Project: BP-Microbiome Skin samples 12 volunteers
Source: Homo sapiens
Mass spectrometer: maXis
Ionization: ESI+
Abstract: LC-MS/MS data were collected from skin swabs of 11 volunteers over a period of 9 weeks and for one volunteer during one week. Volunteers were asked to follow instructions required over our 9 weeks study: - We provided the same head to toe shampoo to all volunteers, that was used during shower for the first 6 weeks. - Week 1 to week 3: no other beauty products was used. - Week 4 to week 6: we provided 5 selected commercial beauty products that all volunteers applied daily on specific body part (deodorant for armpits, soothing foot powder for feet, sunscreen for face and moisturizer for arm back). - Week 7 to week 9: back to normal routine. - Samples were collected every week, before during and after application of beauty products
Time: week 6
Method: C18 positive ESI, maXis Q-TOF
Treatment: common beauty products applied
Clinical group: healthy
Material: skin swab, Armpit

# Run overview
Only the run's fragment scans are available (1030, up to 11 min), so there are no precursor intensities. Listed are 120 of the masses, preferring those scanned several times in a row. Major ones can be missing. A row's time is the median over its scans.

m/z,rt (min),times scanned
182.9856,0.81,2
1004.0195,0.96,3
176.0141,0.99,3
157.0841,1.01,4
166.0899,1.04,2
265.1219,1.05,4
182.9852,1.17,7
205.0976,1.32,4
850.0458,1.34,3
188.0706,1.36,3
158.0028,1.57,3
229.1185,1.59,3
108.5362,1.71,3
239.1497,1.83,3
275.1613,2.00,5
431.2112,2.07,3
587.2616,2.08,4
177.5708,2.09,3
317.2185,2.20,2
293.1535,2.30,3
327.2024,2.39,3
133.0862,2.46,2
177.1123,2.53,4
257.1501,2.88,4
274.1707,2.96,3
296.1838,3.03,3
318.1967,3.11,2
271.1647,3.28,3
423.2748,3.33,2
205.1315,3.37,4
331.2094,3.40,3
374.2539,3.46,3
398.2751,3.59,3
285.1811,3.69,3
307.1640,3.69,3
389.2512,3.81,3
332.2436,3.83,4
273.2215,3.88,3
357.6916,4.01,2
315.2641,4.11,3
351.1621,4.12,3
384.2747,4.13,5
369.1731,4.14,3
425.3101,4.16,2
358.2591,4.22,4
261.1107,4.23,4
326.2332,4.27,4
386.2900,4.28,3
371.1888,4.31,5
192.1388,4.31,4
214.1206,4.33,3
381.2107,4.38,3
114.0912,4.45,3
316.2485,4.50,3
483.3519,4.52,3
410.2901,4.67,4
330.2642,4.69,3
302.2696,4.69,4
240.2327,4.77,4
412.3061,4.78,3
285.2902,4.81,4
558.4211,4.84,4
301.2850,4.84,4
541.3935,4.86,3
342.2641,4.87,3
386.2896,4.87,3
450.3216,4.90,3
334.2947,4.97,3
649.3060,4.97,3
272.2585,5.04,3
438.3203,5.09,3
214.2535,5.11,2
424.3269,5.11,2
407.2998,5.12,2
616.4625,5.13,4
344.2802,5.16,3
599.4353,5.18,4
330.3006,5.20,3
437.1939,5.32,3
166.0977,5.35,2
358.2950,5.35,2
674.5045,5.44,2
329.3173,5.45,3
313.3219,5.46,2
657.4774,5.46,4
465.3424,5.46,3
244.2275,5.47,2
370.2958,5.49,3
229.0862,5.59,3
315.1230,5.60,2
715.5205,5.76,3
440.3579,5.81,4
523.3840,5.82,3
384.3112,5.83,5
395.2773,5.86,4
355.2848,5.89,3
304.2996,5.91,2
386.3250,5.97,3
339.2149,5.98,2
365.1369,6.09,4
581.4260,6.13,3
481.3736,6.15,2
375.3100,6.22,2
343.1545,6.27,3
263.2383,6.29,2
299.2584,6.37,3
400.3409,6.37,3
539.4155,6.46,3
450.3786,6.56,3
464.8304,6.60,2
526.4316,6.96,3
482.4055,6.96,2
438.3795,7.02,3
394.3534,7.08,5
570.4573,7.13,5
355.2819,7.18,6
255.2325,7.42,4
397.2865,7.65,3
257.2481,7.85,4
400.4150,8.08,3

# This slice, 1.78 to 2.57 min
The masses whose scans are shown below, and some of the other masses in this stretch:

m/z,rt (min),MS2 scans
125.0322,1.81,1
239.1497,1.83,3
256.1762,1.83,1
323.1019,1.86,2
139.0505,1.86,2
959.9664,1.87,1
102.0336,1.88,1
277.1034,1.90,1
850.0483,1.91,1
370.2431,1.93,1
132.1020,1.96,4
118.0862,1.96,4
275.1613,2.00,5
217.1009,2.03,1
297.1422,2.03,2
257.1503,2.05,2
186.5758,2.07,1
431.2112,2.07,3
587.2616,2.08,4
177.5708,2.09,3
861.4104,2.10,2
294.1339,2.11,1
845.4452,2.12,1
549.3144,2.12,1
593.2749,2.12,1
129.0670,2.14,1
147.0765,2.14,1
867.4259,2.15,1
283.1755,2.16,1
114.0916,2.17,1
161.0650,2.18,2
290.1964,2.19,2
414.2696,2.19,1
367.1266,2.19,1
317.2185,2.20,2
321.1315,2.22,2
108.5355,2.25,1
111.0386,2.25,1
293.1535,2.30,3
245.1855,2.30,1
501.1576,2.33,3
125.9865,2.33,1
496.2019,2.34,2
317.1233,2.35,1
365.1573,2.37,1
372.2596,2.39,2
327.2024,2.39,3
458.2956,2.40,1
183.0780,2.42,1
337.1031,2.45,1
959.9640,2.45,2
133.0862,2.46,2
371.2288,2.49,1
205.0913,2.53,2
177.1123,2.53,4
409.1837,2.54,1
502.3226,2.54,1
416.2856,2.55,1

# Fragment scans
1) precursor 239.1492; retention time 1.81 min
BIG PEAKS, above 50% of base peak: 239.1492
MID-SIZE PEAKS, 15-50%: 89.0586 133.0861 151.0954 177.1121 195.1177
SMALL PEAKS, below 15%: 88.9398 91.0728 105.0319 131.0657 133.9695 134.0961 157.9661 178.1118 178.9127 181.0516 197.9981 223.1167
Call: Tentatively pentaethylene glycol, OCCOCCOCCOCCOCCO or a related isomer (C10H22O6, [M+H]+).

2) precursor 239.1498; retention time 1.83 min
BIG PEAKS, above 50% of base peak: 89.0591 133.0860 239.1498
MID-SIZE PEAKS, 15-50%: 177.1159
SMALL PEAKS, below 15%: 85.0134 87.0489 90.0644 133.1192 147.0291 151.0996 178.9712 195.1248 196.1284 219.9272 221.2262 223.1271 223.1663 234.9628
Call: Likely pentaethylene glycol, OCCOCCOCCOCCOCCO (C10H22O6, [M+H]+). Estimated probability 0.74. Likely class: Organooxygen compounds. This scan alone may not settle the call.
Annotated peaks: m/z 239.1498 precursor; m/z 133.0860 C6H13O3+ from *CCOCCOCCO; m/z 89.0591 C4H9O2+ from *CCOCCO
Candidates for C10H22O6 [M+H]+, with the chance of each: 0.74 pentaethylene glycol, OCCOCCOCCOCCOCCO; 0.26 none of these

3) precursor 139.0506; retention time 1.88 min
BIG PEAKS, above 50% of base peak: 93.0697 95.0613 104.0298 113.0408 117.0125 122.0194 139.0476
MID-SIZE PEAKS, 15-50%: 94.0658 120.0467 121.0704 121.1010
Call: Neutral losses: CO2 to 95.0613. Fragments with one fitting formula: 95.0613 C5H7N2+.

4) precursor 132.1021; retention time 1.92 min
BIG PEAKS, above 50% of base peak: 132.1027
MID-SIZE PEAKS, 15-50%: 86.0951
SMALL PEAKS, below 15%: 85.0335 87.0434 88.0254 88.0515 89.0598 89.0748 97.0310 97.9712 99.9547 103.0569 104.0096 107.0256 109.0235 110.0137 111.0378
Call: C6H14NO2+; most likely C6H13NO2 as [M+H]+. No structure assigned.

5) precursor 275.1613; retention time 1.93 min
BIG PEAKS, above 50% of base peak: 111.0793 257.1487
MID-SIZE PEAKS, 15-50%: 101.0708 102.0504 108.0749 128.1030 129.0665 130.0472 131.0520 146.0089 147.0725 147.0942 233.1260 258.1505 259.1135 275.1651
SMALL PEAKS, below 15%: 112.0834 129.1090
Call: Tentative composition C12H23N2O5+. This scan alone may not settle the call. Estimated probability 0.80.
Annotated peaks: m/z 257.1487 C12H21N2O4+ (H2O lost); m/z 146.0089 C4H4NO5+; m/z 129.0665 C5H9N2O2+; m/z 111.0793 C7H11O+; m/z 101.0708 C4H9N2O+
Candidates, with the chance of each: 0.11 2-[[(E)-hept-2-enoyl]amino]pentanedioic acid, CCCCC=CC(=O)NC(CCC(=O)O)C(=O)O as [M+NH4]+; 0.06 N(2)-(3-hydroxy-3-methylhexanoyl)-glutamine, CCCC(C)(O)CC(=O)NC(CCC(N)=O)C(=O)O as [M+H]+; 0.83 none of these

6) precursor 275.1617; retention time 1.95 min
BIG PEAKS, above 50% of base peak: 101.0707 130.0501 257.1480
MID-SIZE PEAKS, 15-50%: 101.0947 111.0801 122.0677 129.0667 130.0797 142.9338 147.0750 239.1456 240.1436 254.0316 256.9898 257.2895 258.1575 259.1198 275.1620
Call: Tentative composition C12H23N2O5+. Estimated probability 0.60.
Annotated peaks: m/z 275.1620 precursor; m/z 257.1480 C12H21N2O4+ (H2O lost); m/z 147.0750 C5H11N2O3+; m/z 130.0501 C5H8NO3+; m/z 129.0667 C5H9N2O2+; m/z 111.0801 C7H11O+; m/z 101.0947 C6H13O+; m/z 101.0707 C4H9N2O+
Candidates for C12H22N2O5 [M+H]+, with the chance of each: 0.11 N(2)-(3-hydroxy-3-methylhexanoyl)-glutamine, CCCC(C)(O)CC(=O)NC(CCC(N)=O)C(=O)O; 0.05 5-amino-2-(3-hydroxyheptanoylamino)-5-oxopentanoic acid, CCCCC(O)CC(=O)NC(CCC(N)=O)C(=O)O (in silico); 0.84 none of these

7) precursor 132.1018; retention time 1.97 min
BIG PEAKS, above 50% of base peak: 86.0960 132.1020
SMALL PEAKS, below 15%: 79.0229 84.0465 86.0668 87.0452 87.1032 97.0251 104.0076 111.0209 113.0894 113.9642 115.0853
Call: Tentatively Leucine, CC(C)CC(N)C(=O)O or a related isomer (C6H13NO2, [M+H]+). This scan alone may not settle the call. Estimated probability 0.59.
Annotated peaks: m/z 132.1020 precursor; m/z 87.0452 C4H7O2+ (C2H7N lost); m/z 86.0960 C5H12N+ (CH2O2 lost)

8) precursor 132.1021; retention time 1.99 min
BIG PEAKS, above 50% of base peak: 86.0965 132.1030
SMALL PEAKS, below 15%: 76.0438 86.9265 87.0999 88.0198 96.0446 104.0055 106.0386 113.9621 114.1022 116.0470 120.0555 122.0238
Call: C6H14NO2+; most likely C6H13NO2 as [M+H]+. No structure assigned. Estimated probability 0.81. Likely class: Carboxylic acids and derivatives. This scan alone may not settle the call.
Annotated peaks: m/z 132.1030 precursor; m/z 86.0965 C5H12N+ (CH2O2 lost)
Candidates for C6H13NO2 [M+H]+, with the chance of each: 0.14 Leucine, CC(C)CC(N)C(=O)O; 0.04 Isoleucine, CCC(C)C(N)C(=O)O; 0.82 none of these

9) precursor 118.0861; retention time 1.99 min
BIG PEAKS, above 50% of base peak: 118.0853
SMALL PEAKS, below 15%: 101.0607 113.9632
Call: Tentative composition C5H12NO2+. This scan alone may not settle the call. Estimated probability 0.72.
Annotated peaks: m/z 118.0853 precursor; m/z 101.0607 C5H9O2+ (NH3 lost)

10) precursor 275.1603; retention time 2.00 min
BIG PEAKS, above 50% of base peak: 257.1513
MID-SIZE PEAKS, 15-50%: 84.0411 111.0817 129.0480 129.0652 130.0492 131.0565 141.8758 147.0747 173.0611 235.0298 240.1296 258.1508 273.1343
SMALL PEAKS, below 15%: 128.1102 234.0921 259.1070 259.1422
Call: Tentative composition C12H23N2O5+. This scan alone may not settle the call. Estimated probability 0.81.
Annotated peaks: m/z 257.1513 C12H21N2O4+ (H2O lost); m/z 130.0492 C5H8NO3+; m/z 129.0652 C5H9N2O2+; m/z 111.0817 C7H11O+
Candidates, with the chance of each: 0.11 2-[[(E)-hept-2-enoyl]amino]pentanedioic acid, CCCCC=CC(=O)NC(CCC(=O)O)C(=O)O as [M+NH4]+; 0.06 N(2)-(3-hydroxy-3-methylhexanoyl)-glutamine, CCCC(C)(O)CC(=O)NC(CCC(N)=O)C(=O)O as [M+H]+; 0.83 none of these

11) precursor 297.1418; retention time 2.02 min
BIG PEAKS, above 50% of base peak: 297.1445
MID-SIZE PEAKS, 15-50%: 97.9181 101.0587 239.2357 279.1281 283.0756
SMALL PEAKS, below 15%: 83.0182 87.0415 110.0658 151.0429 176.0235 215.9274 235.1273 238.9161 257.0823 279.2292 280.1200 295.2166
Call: Tentative composition C12H22N2NaO5+. This scan alone may not settle the call.

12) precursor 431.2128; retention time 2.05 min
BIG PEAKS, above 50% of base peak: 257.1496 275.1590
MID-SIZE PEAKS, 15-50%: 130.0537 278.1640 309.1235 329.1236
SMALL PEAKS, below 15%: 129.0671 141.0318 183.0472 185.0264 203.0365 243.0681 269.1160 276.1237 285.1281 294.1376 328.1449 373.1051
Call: No annotation.

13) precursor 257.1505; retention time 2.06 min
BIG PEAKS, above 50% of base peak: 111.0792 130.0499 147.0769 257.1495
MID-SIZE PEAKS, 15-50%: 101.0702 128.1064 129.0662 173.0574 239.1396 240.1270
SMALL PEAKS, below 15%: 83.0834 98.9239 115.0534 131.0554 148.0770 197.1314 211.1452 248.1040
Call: C12H21N2O4+; most likely C12H20N2O4 as [M+H]+. No structure assigned. Estimated probability 0.71.
Annotated peaks: m/z 257.1495 precursor; m/z 239.1396 C12H19N2O3+ (H2O lost); m/z 211.1452 C11H19N2O2+ (CH2O2 lost); m/z 148.0770 C9H10NO+; m/z 147.0769 C5H11N2O3+; m/z 130.0499 C5H8NO3+; m/z 129.0662 C5H9N2O2+; m/z 128.1064 C7H14NO+; m/z 115.0534 C9H7+; m/z 111.0792 C7H11O+; m/z 101.0702 C4H9N2O+
Candidates for C12H20N2O4 [M+H]+, with the chance of each: 0.17 N(2)-[(2E)-3-methylhex-2-enoyl]-glutamine, CCCC(C)=CC(=O)NC(CCC(N)=O)C(=O)O; 0.06 5-amino-2-(hept-2-enoylamino)-5-oxopentanoic acid, CCCCC=CC(=O)NC(CCC(N)=O)C(=O)O (in silico); 0.77 none of these

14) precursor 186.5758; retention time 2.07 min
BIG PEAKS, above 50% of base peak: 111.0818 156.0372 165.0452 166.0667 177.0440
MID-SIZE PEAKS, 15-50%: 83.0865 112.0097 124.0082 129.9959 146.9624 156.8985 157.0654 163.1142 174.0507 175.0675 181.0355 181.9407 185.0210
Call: Not annotated.

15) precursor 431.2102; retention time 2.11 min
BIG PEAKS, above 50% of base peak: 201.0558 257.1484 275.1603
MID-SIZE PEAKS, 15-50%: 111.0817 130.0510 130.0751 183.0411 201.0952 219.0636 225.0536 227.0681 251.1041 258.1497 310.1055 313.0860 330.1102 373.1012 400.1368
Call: Fragments with one fitting formula: 111.0817 C7H11O+.

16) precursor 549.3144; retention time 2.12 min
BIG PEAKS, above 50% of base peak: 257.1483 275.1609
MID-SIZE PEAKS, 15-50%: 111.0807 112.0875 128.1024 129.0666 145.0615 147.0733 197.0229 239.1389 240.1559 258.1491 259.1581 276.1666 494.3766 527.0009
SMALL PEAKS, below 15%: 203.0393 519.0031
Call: Ion formula C24H45N4O10+; adduct and structure open. This scan alone may not settle the call. Estimated probability 0.94.
Annotated peaks: m/z 275.1609 C12H23N2O5+; m/z 257.1483 C12H21N2O4+; m/z 240.1559 C8H22N3O5+; m/z 239.1389 C12H19N2O3+; m/z 145.0615 C5H9N2O3+; m/z 129.0666 C5H9N2O2+; m/z 112.0875 C5H10N3+; m/z 111.0807 C7H11O+

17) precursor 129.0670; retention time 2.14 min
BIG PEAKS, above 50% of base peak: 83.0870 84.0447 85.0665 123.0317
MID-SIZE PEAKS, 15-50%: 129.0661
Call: Tentative composition C5H9N2O2+. Another ion of the same compound would help confirm this.

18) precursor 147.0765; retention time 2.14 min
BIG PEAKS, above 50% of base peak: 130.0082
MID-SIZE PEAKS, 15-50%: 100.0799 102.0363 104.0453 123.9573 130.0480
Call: C5H11N2O3+; most likely C5H10N2O3 as [M+H]+. No structure assigned. Some main peaks are unassigned, so the spectrum may be mixed.

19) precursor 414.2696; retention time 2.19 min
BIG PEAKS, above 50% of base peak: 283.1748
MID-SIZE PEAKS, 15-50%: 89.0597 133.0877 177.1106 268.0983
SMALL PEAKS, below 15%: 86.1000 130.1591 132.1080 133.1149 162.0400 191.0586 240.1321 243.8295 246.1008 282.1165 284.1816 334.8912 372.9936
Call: Fragments with one fitting formula: 130.1591 C8H20N+, 89.0597 C4H9O2+. Commonly read as 89.0597 (polyethylene glycol unit), though other structures fit.

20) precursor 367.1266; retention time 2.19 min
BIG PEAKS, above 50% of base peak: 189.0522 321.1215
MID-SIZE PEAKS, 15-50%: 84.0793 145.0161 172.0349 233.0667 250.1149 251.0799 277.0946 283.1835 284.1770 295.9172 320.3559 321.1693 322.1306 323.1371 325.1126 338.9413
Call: Neutral losses: CO2 to 323.1371, CH2O2 to 321.1215. Fragments with one fitting formula: 84.0793 C5H10N+. Commonly read as 84.0793 (lysine or pipecolate immonium), though other structures fit. Candidate ion formulas, none certain: C18H18F3N2O3+ 0.28.

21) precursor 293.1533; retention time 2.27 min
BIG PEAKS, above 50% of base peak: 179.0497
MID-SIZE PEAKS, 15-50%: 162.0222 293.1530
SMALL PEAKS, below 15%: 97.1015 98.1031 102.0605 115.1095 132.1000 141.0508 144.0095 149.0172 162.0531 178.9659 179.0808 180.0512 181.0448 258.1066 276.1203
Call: Tentative composition C12H25N2O4S+. This scan alone may not settle the call. Estimated probability 0.73.
Annotated peaks: m/z 293.1530 precursor; m/z 179.0808 C9H11N2O2+; m/z 179.0497 C5H11N2O3S+; m/z 162.0222 C5H8NO3S+; m/z 97.1015 C7H13+
Candidates for C12H24N2O4S [M+H]+, with the chance of each: 0.24 S-(1-hydroxy-3-methylhexan-3-yl)-cysteinylglycine, CCCC(C)(CCO)SCC(N)C(=O)NCC(=O)O; 0.76 none of these

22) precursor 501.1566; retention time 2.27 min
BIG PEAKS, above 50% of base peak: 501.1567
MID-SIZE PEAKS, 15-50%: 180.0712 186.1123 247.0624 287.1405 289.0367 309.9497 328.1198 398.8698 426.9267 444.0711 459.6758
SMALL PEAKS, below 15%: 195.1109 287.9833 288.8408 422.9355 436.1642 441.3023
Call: Ion formula C20H30NaO13+; adduct and structure open. Another ion of the same compound would help confirm this. Some main peaks are unassigned, so the spectrum may be mixed.

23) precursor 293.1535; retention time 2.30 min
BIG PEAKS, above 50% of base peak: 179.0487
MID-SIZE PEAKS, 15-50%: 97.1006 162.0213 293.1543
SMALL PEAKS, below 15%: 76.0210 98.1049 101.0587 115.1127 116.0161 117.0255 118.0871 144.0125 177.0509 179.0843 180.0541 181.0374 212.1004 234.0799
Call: [M+H]+ of C12H24N2O4S; probably S-(1-hydroxy-3-methylhexan-3-yl)-cysteinylglycine, CCCC(C)(CCO)SCC(N)C(=O)NCC(=O)O or a near isomer. Estimated probability 0.70.
Annotated peaks: m/z 293.1543 precursor; m/z 179.0487 C5H11N2O3S+; m/z 162.0213 C5H8NO3S+; m/z 144.0125 C5H6NO2S+; m/z 118.0871 C5H12NO2+; m/z 116.0161 C4H6NOS+; m/z 115.1127 C7H15O+; m/z 101.0587 C5H9O2+; m/z 97.1006 C7H13+; m/z 76.0210 C2H6NS+

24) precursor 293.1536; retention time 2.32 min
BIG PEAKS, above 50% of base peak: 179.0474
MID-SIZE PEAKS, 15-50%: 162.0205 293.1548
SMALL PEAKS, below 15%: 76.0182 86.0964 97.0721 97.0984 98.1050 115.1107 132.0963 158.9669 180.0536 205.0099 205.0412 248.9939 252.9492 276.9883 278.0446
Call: Tentatively S-(1-hydroxy-3-methylhexan-3-yl)-cysteinylglycine, CCCC(C)(CCO)SCC(N)C(=O)NCC(=O)O or a related isomer (C12H24N2O4S, [M+H]+). Estimated probability 0.68.
Annotated peaks: m/z 293.1548 precursor; m/z 179.0474 C5H11N2O3S+; m/z 162.0205 C5H8NO3S+; m/z 115.1107 C7H15O+; m/z 86.0964 C5H12N+

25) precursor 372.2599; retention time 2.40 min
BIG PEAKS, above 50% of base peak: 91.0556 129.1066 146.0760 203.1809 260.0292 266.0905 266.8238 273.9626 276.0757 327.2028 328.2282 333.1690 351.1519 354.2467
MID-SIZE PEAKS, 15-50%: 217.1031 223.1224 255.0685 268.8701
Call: Neutral losses: H2O to 354.2467, C2H7N to 327.2028.

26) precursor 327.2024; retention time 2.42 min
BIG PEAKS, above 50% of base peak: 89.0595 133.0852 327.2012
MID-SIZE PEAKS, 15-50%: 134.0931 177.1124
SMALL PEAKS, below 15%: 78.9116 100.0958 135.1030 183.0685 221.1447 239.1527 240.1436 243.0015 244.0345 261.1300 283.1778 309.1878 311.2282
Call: [M+H]+ of C14H30O8: heptaethylene glycol, OCCOCCOCCOCCOCCOCCOCCO. Estimated probability 0.93. Likely class: Organooxygen compounds. This scan alone may not settle the call.
Annotated peaks: m/z 327.2012 precursor; m/z 309.1878 C14H29O7+ (H2O lost); m/z 177.1124 C8H17O4+ from *CCOCCOCCOCCO; m/z 133.0852 C6H13O3+ from *CCOCCOCCO; m/z 89.0595 C4H9O2+ from *CCOCCO
Candidates for C14H30O8 [M+H]+, with the chance of each: 0.93 heptaethylene glycol, OCCOCCOCCOCCOCCOCCOCCO; 0.07 none of these

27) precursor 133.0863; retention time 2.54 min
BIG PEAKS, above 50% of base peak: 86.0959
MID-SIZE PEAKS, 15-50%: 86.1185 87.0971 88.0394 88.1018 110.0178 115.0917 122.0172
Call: Fragments with one fitting formula: 88.0394 C3H6NO2+.

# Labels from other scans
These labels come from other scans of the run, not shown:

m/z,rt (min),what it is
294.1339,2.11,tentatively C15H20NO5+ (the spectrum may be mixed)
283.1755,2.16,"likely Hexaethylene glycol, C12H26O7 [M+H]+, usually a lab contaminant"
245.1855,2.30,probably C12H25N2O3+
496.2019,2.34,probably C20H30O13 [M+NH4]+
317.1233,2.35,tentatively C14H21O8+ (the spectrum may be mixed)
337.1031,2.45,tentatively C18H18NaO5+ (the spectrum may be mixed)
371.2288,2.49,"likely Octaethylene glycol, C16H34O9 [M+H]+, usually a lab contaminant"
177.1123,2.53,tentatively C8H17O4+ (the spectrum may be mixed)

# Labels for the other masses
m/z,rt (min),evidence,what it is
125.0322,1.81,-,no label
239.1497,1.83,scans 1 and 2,"likely pentaethylene glycol, C10H22O6 [M+H]+, usually a lab contaminant"
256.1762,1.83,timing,"probably [M+NH4]+ of the molecule that gives 239.1497 (likely pentaethylene glycol), usually a lab contaminant"
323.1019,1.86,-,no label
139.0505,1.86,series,"probably an ethoxylated polymer, in a series 44.026 Da apart in neutral mass"
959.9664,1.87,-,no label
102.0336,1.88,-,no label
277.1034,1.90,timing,"probably [M+K]+ of the molecule that gives 239.1497 (likely pentaethylene glycol), usually a lab contaminant"
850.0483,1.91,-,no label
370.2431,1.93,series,"probably an ethoxylated polymer, in a series 44.026 Da apart in neutral mass"
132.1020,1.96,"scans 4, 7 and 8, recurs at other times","tentatively Leucine or an isomer, C6H13NO2 [M+H]+ (perhaps background, or a peak's tail)"
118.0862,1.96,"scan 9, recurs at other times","tentatively C5H12NO2+ (perhaps background, or a peak's tail)"
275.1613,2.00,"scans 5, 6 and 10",tentatively C12H23N2O5+
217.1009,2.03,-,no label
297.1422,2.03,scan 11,tentatively C12H22N2NaO5+
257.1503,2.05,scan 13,probably C12H20N2O4 [M+H]+
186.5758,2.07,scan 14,no label
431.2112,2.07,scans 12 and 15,no label
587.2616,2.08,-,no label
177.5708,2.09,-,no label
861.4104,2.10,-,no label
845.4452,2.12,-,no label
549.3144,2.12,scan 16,probably C24H45N4O10+
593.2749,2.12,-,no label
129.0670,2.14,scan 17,tentatively C5H9N2O2+
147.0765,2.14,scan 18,probably C5H10N2O3 [M+H]+ (the spectrum may be mixed)
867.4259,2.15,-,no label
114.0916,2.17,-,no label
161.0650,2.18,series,"probably an ethoxylated polymer, in a series 44.026 Da apart in neutral mass"
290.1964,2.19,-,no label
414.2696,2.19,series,"probably an ethoxylated polymer, in a series 44.026 Da apart in neutral mass"
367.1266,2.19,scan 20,no label
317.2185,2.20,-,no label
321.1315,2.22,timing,"probably [M+K]+ of the molecule that gives 283.1755 (likely Hexaethylene glycol), usually a lab contaminant"
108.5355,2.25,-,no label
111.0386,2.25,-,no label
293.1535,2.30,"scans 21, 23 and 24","likely S-(1-hydroxy-3-methylhexan-3-yl)-cysteinylglycine or an isomer, C12H24N2O4S [M+H]+"
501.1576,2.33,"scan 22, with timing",probably [M+Na]+ of the molecule that gives 496.2019 (C20H30O13)
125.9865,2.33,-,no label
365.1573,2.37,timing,"probably [M+K]+ of the molecule that gives 327.2024 (likely heptaethylene glycol), usually a lab contaminant"
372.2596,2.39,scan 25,no label
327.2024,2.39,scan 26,"likely heptaethylene glycol, C14H30O8 [M+H]+, usually a lab contaminant"
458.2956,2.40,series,"probably an ethoxylated polymer, in a series 44.026 Da apart in neutral mass"
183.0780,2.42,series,"probably an ethoxylated polymer, in a series 44.026 Da apart in neutral mass"
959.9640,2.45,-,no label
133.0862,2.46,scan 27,no label
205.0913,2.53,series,"probably an ethoxylated polymer, in a series 44.026 Da apart in neutral mass"
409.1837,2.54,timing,"probably [M+K]+ of the molecule that gives 371.2288 (likely Octaethylene glycol), usually a lab contaminant"
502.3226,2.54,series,"probably an ethoxylated polymer, in a series 44.026 Da apart in neutral mass"
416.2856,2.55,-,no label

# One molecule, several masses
- At 1.83 min, 3 masses probably come from one molecule, likely pentaethylene glycol (C10H22O6), usually a lab contaminant: 239.1497 [M+H]+, 256.1762 [M+NH4]+ and 277.1034 [M+K]+.
- At 2.16 min, 2 masses probably come from one molecule, likely Hexaethylene glycol (C12H26O7), usually a lab contaminant: 283.1755 [M+H]+ and 321.1315 [M+K]+.
- At 2.34 min, 2 masses probably come from one molecule, C20H30O13: 496.2019 [M+NH4]+ and 501.1576 [M+Na]+.
- At 2.39 min, 2 masses probably come from one molecule, likely heptaethylene glycol (C14H30O8), usually a lab contaminant: 327.2024 [M+H]+ and 365.1573 [M+K]+.
- At 2.49 min, 2 masses probably come from one molecule, likely Octaethylene glycol (C16H34O9), usually a lab contaminant: 371.2288 [M+H]+ and 409.1837 [M+K]+.